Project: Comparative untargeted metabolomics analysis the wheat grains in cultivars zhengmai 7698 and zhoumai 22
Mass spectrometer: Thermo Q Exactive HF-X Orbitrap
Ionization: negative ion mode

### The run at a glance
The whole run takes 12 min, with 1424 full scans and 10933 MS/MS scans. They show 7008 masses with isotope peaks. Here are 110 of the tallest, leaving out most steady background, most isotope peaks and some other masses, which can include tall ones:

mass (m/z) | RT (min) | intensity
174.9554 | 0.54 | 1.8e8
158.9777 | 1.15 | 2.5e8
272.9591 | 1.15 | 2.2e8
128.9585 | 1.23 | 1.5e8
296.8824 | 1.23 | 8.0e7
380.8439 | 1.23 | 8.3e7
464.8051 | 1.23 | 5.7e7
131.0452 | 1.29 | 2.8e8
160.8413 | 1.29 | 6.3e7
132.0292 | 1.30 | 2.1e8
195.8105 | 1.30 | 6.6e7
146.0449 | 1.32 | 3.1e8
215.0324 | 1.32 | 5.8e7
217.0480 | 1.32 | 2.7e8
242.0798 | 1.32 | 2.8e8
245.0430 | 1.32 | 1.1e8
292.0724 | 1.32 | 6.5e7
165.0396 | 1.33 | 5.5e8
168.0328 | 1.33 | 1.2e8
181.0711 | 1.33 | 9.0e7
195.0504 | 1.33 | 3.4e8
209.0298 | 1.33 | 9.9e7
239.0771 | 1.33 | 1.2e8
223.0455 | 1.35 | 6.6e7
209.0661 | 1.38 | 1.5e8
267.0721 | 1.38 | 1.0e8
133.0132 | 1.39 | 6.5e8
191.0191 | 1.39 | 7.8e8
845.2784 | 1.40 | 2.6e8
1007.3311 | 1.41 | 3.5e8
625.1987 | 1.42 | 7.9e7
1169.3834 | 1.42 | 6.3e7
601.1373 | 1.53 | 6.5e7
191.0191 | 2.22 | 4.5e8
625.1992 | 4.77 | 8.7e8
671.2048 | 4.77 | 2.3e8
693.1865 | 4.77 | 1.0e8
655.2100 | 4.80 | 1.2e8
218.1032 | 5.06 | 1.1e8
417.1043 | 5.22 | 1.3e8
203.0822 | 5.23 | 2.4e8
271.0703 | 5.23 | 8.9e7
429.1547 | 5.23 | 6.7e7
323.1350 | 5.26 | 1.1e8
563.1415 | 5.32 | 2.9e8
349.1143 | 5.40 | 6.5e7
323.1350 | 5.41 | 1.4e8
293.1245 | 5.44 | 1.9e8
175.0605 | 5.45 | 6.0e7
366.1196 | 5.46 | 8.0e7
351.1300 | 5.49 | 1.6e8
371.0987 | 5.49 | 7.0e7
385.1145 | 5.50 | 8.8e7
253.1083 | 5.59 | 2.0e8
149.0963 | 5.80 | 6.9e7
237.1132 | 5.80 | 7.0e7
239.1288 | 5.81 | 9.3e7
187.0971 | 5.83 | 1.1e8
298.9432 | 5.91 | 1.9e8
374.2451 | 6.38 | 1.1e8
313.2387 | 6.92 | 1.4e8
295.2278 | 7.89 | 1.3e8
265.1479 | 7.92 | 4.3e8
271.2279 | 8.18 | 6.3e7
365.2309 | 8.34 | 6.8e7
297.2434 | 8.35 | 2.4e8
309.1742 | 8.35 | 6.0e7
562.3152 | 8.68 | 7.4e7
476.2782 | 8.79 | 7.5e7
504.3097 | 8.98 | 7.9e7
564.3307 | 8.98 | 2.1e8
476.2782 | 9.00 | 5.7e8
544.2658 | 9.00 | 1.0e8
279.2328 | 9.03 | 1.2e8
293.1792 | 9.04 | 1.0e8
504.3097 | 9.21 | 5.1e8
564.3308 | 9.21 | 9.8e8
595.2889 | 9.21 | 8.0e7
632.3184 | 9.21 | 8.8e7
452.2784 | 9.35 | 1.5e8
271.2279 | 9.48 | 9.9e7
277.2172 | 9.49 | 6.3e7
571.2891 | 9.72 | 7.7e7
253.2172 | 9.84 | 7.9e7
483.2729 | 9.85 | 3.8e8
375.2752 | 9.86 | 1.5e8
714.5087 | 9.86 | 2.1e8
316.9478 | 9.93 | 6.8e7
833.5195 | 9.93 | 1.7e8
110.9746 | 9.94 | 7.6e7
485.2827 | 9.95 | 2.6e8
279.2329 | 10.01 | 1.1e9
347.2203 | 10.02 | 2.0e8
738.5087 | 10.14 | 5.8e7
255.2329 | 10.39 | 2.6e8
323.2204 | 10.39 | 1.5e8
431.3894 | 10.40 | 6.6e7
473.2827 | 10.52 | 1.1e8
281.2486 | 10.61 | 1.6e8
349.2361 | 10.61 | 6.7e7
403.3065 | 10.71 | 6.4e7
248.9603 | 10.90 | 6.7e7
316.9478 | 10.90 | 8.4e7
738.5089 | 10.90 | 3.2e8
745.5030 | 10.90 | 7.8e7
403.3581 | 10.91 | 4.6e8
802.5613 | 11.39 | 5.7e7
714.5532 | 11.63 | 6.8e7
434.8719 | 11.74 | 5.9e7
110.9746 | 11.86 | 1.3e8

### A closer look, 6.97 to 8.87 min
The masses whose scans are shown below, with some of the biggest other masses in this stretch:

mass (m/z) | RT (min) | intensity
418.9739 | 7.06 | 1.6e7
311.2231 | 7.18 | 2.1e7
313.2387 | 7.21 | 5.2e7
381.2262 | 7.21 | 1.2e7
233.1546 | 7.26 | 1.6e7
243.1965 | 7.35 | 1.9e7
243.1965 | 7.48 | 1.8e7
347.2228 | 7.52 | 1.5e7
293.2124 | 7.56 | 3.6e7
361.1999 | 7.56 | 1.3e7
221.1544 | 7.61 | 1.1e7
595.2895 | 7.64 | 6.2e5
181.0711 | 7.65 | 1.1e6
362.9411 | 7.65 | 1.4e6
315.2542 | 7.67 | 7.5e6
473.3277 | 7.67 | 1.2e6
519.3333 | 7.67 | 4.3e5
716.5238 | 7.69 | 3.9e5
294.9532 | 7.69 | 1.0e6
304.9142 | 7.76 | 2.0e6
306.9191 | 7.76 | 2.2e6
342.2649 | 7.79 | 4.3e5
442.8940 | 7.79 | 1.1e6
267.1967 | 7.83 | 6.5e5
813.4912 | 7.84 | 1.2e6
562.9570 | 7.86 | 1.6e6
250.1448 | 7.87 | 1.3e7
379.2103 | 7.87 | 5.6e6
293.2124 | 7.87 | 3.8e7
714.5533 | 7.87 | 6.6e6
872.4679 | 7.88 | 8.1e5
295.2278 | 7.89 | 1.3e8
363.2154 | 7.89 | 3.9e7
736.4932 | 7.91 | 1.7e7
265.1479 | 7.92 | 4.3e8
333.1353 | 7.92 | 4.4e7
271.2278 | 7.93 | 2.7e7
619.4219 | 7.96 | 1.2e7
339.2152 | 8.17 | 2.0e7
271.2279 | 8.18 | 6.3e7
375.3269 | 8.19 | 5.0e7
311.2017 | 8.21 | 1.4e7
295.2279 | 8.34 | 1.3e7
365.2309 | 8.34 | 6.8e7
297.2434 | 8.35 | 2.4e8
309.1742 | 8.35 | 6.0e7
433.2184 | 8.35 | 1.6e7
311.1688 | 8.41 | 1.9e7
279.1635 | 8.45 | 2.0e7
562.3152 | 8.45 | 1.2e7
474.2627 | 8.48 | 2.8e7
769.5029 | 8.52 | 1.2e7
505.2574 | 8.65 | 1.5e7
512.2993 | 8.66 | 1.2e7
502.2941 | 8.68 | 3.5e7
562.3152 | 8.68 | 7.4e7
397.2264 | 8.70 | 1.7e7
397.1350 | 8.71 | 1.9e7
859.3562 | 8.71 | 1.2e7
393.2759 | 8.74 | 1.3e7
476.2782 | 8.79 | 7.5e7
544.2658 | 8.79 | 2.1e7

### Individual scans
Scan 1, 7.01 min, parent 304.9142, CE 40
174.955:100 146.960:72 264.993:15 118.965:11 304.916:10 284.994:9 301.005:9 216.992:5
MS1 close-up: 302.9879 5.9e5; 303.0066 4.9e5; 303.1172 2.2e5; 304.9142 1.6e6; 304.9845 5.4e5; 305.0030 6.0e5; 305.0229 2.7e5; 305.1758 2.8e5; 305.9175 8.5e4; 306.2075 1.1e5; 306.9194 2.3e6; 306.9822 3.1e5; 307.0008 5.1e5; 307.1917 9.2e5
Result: Likely inorganic or metal-containing ion. The spectrum may be mixed.

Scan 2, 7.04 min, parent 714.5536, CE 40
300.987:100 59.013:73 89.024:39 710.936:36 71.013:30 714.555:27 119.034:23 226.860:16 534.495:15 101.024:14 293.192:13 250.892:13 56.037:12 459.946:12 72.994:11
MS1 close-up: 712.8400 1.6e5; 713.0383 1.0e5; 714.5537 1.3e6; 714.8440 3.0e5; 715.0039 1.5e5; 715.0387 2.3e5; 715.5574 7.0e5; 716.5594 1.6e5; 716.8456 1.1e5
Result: Best ion formula, uncertain: C40H76NO9-. A better scan would help confirm this.

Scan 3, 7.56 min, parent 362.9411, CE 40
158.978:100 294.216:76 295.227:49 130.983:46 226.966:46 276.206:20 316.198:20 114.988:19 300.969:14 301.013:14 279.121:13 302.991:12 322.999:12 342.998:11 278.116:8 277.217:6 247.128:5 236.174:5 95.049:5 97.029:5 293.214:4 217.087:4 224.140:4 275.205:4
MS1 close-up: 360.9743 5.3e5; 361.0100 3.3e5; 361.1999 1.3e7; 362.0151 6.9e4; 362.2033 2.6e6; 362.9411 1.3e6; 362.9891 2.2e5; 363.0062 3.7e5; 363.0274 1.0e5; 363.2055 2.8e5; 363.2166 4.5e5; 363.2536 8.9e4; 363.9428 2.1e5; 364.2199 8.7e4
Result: Likely inorganic or metal-containing ion. A better scan would help confirm this. The spectrum may be mixed.

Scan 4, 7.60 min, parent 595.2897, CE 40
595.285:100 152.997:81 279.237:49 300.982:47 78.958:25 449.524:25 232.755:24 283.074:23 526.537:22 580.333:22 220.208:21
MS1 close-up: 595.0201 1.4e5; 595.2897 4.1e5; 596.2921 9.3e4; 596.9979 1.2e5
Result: Best ion formula, uncertain: C27H48O12P-.

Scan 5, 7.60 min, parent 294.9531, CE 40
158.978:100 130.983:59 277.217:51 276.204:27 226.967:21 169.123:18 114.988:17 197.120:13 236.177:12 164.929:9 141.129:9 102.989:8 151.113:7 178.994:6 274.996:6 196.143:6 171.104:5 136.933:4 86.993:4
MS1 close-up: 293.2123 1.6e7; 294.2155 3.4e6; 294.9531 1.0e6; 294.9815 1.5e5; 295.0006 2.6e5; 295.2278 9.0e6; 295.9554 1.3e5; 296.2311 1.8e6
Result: Likely inorganic or metal-containing ion. A better scan would help confirm this. The spectrum may be mixed.

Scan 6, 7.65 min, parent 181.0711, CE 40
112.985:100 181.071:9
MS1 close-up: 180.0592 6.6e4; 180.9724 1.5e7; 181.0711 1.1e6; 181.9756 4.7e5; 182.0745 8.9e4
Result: Best ion formula, uncertain: C6H13O6-. Much of the strong signal is not assigned to this ion. The spectrum may be mixed.

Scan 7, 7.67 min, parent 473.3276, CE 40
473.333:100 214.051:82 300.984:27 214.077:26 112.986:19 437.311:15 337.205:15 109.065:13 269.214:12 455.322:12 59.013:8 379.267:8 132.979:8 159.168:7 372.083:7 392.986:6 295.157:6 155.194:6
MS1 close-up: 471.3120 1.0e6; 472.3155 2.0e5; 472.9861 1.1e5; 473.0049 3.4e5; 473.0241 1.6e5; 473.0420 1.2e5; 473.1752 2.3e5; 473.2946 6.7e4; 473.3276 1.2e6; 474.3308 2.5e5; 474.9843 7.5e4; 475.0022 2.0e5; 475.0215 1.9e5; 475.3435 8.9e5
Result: No confident formula. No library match.

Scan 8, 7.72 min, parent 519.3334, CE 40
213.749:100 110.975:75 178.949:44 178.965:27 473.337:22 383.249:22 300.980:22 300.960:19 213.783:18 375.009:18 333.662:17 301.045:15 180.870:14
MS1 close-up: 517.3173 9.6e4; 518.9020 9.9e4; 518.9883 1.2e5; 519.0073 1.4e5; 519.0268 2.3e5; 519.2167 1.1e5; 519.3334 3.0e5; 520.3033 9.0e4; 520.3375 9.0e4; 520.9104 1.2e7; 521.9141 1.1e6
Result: Best ion formula, uncertain: C30H47O7-. This ion alone may not settle the call. Much of the strong signal is not assigned to this ion. The spectrum may be mixed.

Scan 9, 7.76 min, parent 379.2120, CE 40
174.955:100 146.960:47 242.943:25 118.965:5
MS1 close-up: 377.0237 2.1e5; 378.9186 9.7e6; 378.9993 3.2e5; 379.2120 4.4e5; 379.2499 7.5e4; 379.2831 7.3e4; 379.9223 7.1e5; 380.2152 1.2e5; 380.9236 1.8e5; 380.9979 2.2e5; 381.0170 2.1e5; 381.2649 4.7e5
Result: Best ion formula, uncertain: C21H31O6-. This ion alone may not settle the call. Much of the strong signal is not assigned to this ion. The spectrum may be mixed.

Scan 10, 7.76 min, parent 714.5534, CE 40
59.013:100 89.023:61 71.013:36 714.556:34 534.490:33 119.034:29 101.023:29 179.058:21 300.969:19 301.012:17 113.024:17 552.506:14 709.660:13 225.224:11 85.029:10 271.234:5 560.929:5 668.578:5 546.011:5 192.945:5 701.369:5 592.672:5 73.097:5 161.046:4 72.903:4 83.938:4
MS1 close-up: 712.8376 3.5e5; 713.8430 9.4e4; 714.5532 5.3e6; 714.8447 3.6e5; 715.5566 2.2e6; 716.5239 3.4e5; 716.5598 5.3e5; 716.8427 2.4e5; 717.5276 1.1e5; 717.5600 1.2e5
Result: Best ion formula, uncertain: C40H76NO9-. A better scan would help confirm this.
Annotated peaks: 59.013 = C2H3O2-; 71.013 = C3H3O2-; 85.029 = C4H5O2-; 89.023 = C3H5O3-; 101.023 = C4H5O3-; 113.024 = C5H5O3-; 119.034 = C4H7O4-; 179.058 = C9H9NO3-•; 714.556 = C40H76NO9- precursor

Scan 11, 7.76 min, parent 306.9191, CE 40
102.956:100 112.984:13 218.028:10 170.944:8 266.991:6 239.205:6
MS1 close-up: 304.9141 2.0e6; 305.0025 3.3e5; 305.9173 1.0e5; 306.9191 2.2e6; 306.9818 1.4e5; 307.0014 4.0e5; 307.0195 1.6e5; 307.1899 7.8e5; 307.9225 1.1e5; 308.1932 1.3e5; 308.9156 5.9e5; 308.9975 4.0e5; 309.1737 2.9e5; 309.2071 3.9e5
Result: Likely inorganic or metal-containing ion.

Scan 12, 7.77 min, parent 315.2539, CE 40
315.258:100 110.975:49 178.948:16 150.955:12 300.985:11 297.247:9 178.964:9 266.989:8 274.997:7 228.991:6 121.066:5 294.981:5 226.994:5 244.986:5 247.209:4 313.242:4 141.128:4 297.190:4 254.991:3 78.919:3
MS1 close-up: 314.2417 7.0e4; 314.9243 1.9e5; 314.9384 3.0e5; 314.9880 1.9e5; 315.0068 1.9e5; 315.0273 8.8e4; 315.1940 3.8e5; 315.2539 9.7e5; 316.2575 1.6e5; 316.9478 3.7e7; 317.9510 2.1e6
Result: No confident formula. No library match. The spectrum may be mixed.

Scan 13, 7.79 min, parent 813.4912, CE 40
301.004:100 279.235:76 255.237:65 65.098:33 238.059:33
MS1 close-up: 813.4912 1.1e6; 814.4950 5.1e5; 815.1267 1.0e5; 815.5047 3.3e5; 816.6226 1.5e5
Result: Best ion formula, uncertain: C43H74O12P-. This ion alone may not settle the call.

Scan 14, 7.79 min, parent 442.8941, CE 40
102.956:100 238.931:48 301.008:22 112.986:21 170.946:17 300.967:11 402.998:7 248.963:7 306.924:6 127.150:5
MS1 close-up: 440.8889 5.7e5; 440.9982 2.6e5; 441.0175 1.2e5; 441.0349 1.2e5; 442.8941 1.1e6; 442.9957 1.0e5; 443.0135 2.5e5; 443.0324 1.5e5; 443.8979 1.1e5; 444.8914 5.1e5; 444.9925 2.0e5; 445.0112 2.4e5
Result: Likely inorganic or metal-containing ion.

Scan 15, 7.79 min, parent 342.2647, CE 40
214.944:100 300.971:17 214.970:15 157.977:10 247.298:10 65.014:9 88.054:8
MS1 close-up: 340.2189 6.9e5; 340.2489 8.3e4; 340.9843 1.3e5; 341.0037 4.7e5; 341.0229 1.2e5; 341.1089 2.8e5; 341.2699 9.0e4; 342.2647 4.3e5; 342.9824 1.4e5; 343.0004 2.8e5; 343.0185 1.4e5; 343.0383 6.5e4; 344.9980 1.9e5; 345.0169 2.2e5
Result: The ion is C19H36NO4-. A better scan would help confirm this. Much of the strong signal is not assigned to this ion.

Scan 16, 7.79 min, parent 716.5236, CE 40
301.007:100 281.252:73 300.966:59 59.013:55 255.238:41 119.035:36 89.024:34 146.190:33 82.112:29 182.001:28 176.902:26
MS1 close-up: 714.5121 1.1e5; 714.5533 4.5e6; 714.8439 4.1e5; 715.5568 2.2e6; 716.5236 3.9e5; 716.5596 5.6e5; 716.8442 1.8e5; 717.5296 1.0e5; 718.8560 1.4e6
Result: Best ion formula, uncertain: C39H75NO8P-. Much of the strong signal is not assigned to this ion. The spectrum may be mixed.

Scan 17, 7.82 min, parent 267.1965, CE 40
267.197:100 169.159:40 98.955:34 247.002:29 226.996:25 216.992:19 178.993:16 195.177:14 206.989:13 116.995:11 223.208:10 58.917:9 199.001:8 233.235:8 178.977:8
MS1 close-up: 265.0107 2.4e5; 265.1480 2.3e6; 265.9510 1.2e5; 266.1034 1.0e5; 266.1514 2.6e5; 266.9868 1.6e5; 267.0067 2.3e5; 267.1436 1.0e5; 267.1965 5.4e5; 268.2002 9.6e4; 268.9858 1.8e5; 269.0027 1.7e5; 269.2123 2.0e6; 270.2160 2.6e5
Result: Likely formula C16H28O3 ([M-H]-, ion C16H27O3-).

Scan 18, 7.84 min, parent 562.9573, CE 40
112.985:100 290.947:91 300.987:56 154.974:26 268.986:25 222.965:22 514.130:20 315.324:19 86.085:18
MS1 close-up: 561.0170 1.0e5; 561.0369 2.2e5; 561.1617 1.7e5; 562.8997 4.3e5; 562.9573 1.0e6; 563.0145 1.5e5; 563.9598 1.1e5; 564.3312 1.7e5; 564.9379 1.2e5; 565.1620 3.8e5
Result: Likely inorganic or metal-containing ion.

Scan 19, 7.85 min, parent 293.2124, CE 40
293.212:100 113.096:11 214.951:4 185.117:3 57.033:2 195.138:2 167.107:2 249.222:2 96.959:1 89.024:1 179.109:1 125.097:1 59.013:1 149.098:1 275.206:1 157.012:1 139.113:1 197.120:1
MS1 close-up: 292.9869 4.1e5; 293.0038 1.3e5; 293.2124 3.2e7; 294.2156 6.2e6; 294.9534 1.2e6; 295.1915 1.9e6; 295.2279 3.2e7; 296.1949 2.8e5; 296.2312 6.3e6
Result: Best ion formula, uncertain: C18H29O3-. Possibly formed in the source.
Annotated peaks: 57.033 = C3H5O-; 59.013 = C2H3O2-; 89.024 = C3H5O3-; 113.096 = C7H13O-; 125.097 = C8H13O-; 167.107 = C10H15O2-; 185.117 = C10H17O3-; 195.138 = C12H19O2-; 293.212 = C18H29O3- precursor

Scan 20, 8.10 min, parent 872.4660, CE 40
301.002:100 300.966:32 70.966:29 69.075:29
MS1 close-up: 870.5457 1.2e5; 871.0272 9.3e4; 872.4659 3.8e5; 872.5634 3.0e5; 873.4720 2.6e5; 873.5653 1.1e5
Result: Best ion formula, uncertain: C43H70NO17-.
Chance of each structure: josamycin, COC1C(OC(C)=O)CC(=O)OC(C)CC=CC=CC(O)C(C)CC(CC=O)C1OC1OC(C)C(OC2CC(C)(O)C(OC(=O)CC(C)C)C(C)O2)C(N(C)C)C1O as [M+HCOO]- 26%; midecamycin, CCC(=O)OC1CC(=O)OC(C)CC=CC=CC(O)C(C)CC(CC=O)C(OC2OC(C)C(OC3CC(C)(O)C(OC(=O)CC)C(C)O3)C(N(C)C)C2O)C1OC as [M+CH3COO]- 8%; Rokitamycin, CCCC(=O)OC1C(C)OC(OC2C(C)OC(OC3C(CC=O)CC(C)C(O)C=CC=CCC(C)OC(=O)CC(O)C3OC)C(O)C2N(C)C)CC1(C)OC(=O)CC as [M+HCOO]- 4%; CCCC(=O)OC1C(C)OC(OC2C(C)OC(OC3C(CC=O)CC(C)C(O)C=CC=CCC(C)OC(=O)CC(OC(=O)CC)C3OC)C(O)C2N(C)C)CC1(C)O as [M+HCOO]- 3%; COC1C(OC(C)=O)CC(=O)OC(C)CC=CC=CC(O)C(C)CC(CC=O)C1OC1OC(C)C(OC2CC(C)(OC(=O)CC(C)C)C(O)C(C)O2)C(N(C)C)C1O as [M+HCOO]- 3%; none of these 56%

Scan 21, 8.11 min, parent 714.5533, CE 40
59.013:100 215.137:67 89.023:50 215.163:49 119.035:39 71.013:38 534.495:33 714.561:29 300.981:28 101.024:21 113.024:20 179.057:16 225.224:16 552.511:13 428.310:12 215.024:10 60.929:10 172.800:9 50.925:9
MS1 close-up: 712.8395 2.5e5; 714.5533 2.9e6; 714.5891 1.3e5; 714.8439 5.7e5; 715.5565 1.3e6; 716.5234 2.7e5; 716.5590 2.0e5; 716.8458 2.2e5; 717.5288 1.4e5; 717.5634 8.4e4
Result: Best ion formula, uncertain: C40H76NO9-. A better scan would help confirm this.
Annotated peaks: 59.013 = C2H3O2-; 71.013 = C3H3O2-; 89.023 = C3H5O3-; 101.024 = C4H5O3-; 113.024 = C5H5O3-; 119.035 = C4H7O4-; 179.057 = C9H9NO3-•; 215.163 = C12H23O3-; 552.511 = C38H66NO-

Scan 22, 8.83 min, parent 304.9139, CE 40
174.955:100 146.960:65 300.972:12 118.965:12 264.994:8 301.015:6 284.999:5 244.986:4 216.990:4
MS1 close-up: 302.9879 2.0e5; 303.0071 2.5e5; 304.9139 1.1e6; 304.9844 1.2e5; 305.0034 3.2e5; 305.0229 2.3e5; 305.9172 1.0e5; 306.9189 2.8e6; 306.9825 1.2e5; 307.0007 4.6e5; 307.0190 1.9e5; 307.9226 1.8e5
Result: Likely inorganic or metal-containing ion.

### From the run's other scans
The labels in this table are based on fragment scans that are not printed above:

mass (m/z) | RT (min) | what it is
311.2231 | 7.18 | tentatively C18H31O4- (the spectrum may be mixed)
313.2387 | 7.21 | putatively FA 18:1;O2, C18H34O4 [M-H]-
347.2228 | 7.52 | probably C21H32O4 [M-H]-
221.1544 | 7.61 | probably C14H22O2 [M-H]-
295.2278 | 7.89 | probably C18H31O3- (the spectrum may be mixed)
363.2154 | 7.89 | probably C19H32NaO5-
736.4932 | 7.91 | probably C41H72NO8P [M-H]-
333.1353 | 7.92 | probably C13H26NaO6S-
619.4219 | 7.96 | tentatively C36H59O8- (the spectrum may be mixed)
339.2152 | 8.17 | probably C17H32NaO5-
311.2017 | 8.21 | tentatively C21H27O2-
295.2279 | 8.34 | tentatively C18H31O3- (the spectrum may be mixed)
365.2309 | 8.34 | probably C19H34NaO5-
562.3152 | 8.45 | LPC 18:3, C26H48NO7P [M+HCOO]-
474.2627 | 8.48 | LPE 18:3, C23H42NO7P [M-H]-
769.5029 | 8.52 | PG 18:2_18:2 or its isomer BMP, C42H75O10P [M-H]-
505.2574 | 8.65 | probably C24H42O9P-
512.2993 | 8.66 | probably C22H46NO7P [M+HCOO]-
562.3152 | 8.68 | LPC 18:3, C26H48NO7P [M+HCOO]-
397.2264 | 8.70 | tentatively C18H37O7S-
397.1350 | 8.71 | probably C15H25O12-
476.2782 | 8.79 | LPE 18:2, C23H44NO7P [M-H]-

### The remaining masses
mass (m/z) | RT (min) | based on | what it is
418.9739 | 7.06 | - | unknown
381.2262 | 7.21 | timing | probably [M-H+HCOONa]- of the molecule that gives 313.2387 (putatively FA 18:1;O2)
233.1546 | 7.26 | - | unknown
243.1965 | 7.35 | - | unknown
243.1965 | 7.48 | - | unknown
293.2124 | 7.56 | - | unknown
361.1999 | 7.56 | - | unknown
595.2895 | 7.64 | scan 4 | tentatively C27H48O12P-
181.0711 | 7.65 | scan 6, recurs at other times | tentatively C6H13O6- (the spectrum may be mixed) (perhaps background, or a peak's tail)
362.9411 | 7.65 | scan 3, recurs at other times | probably an inorganic or metal-containing ion (perhaps background, or a peak's tail)
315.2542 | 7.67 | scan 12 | unknown
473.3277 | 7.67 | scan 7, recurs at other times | unknown (perhaps background, or a peak's tail)
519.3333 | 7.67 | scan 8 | tentatively C30H47O7- (the spectrum may be mixed)
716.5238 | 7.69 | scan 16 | tentatively C39H75NO8P- (the spectrum may be mixed)
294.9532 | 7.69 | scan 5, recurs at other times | probably an inorganic or metal-containing ion (perhaps background, or a peak's tail)
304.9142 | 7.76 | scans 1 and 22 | probably an inorganic or metal-containing ion
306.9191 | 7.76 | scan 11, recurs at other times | probably an inorganic or metal-containing ion (perhaps background, or a peak's tail)
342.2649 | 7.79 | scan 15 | probably C19H36NO4- (the spectrum may be mixed)
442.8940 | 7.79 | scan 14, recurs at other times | probably an inorganic or metal-containing ion (perhaps background, or a peak's tail)
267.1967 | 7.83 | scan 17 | probably C16H28O3 [M-H]-
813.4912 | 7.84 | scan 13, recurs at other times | tentatively C43H74O12P- (perhaps background, or a peak's tail)
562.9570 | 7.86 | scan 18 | probably an inorganic or metal-containing ion
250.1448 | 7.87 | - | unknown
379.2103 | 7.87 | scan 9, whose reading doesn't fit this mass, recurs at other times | unknown (perhaps background, or a peak's tail)
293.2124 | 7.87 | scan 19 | tentatively C18H29O3-
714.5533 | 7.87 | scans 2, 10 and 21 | tentatively C40H76NO9-
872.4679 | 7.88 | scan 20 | tentatively C43H70NO17-
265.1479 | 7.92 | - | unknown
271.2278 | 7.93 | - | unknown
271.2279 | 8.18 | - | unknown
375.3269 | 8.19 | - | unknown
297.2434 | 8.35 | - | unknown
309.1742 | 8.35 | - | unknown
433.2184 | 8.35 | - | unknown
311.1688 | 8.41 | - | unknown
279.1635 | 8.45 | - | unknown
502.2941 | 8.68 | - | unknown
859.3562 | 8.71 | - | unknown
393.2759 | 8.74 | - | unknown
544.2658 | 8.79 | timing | probably [M-H+HCOONa]- of the molecule that gives 476.2782 (LPE 18:2)

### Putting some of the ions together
- At 7.21 min, 2 masses probably come from one molecule, putatively FA 18:1;O2 (C18H34O4): 313.2387 [M-H]- and 381.2262 [M-H+HCOONa]-.
- At 8.79 min, 2 masses probably come from one molecule, LPE 18:2 (C23H44NO7P): 476.2782 [M-H]- and 544.2658 [M-H+HCOONa]-.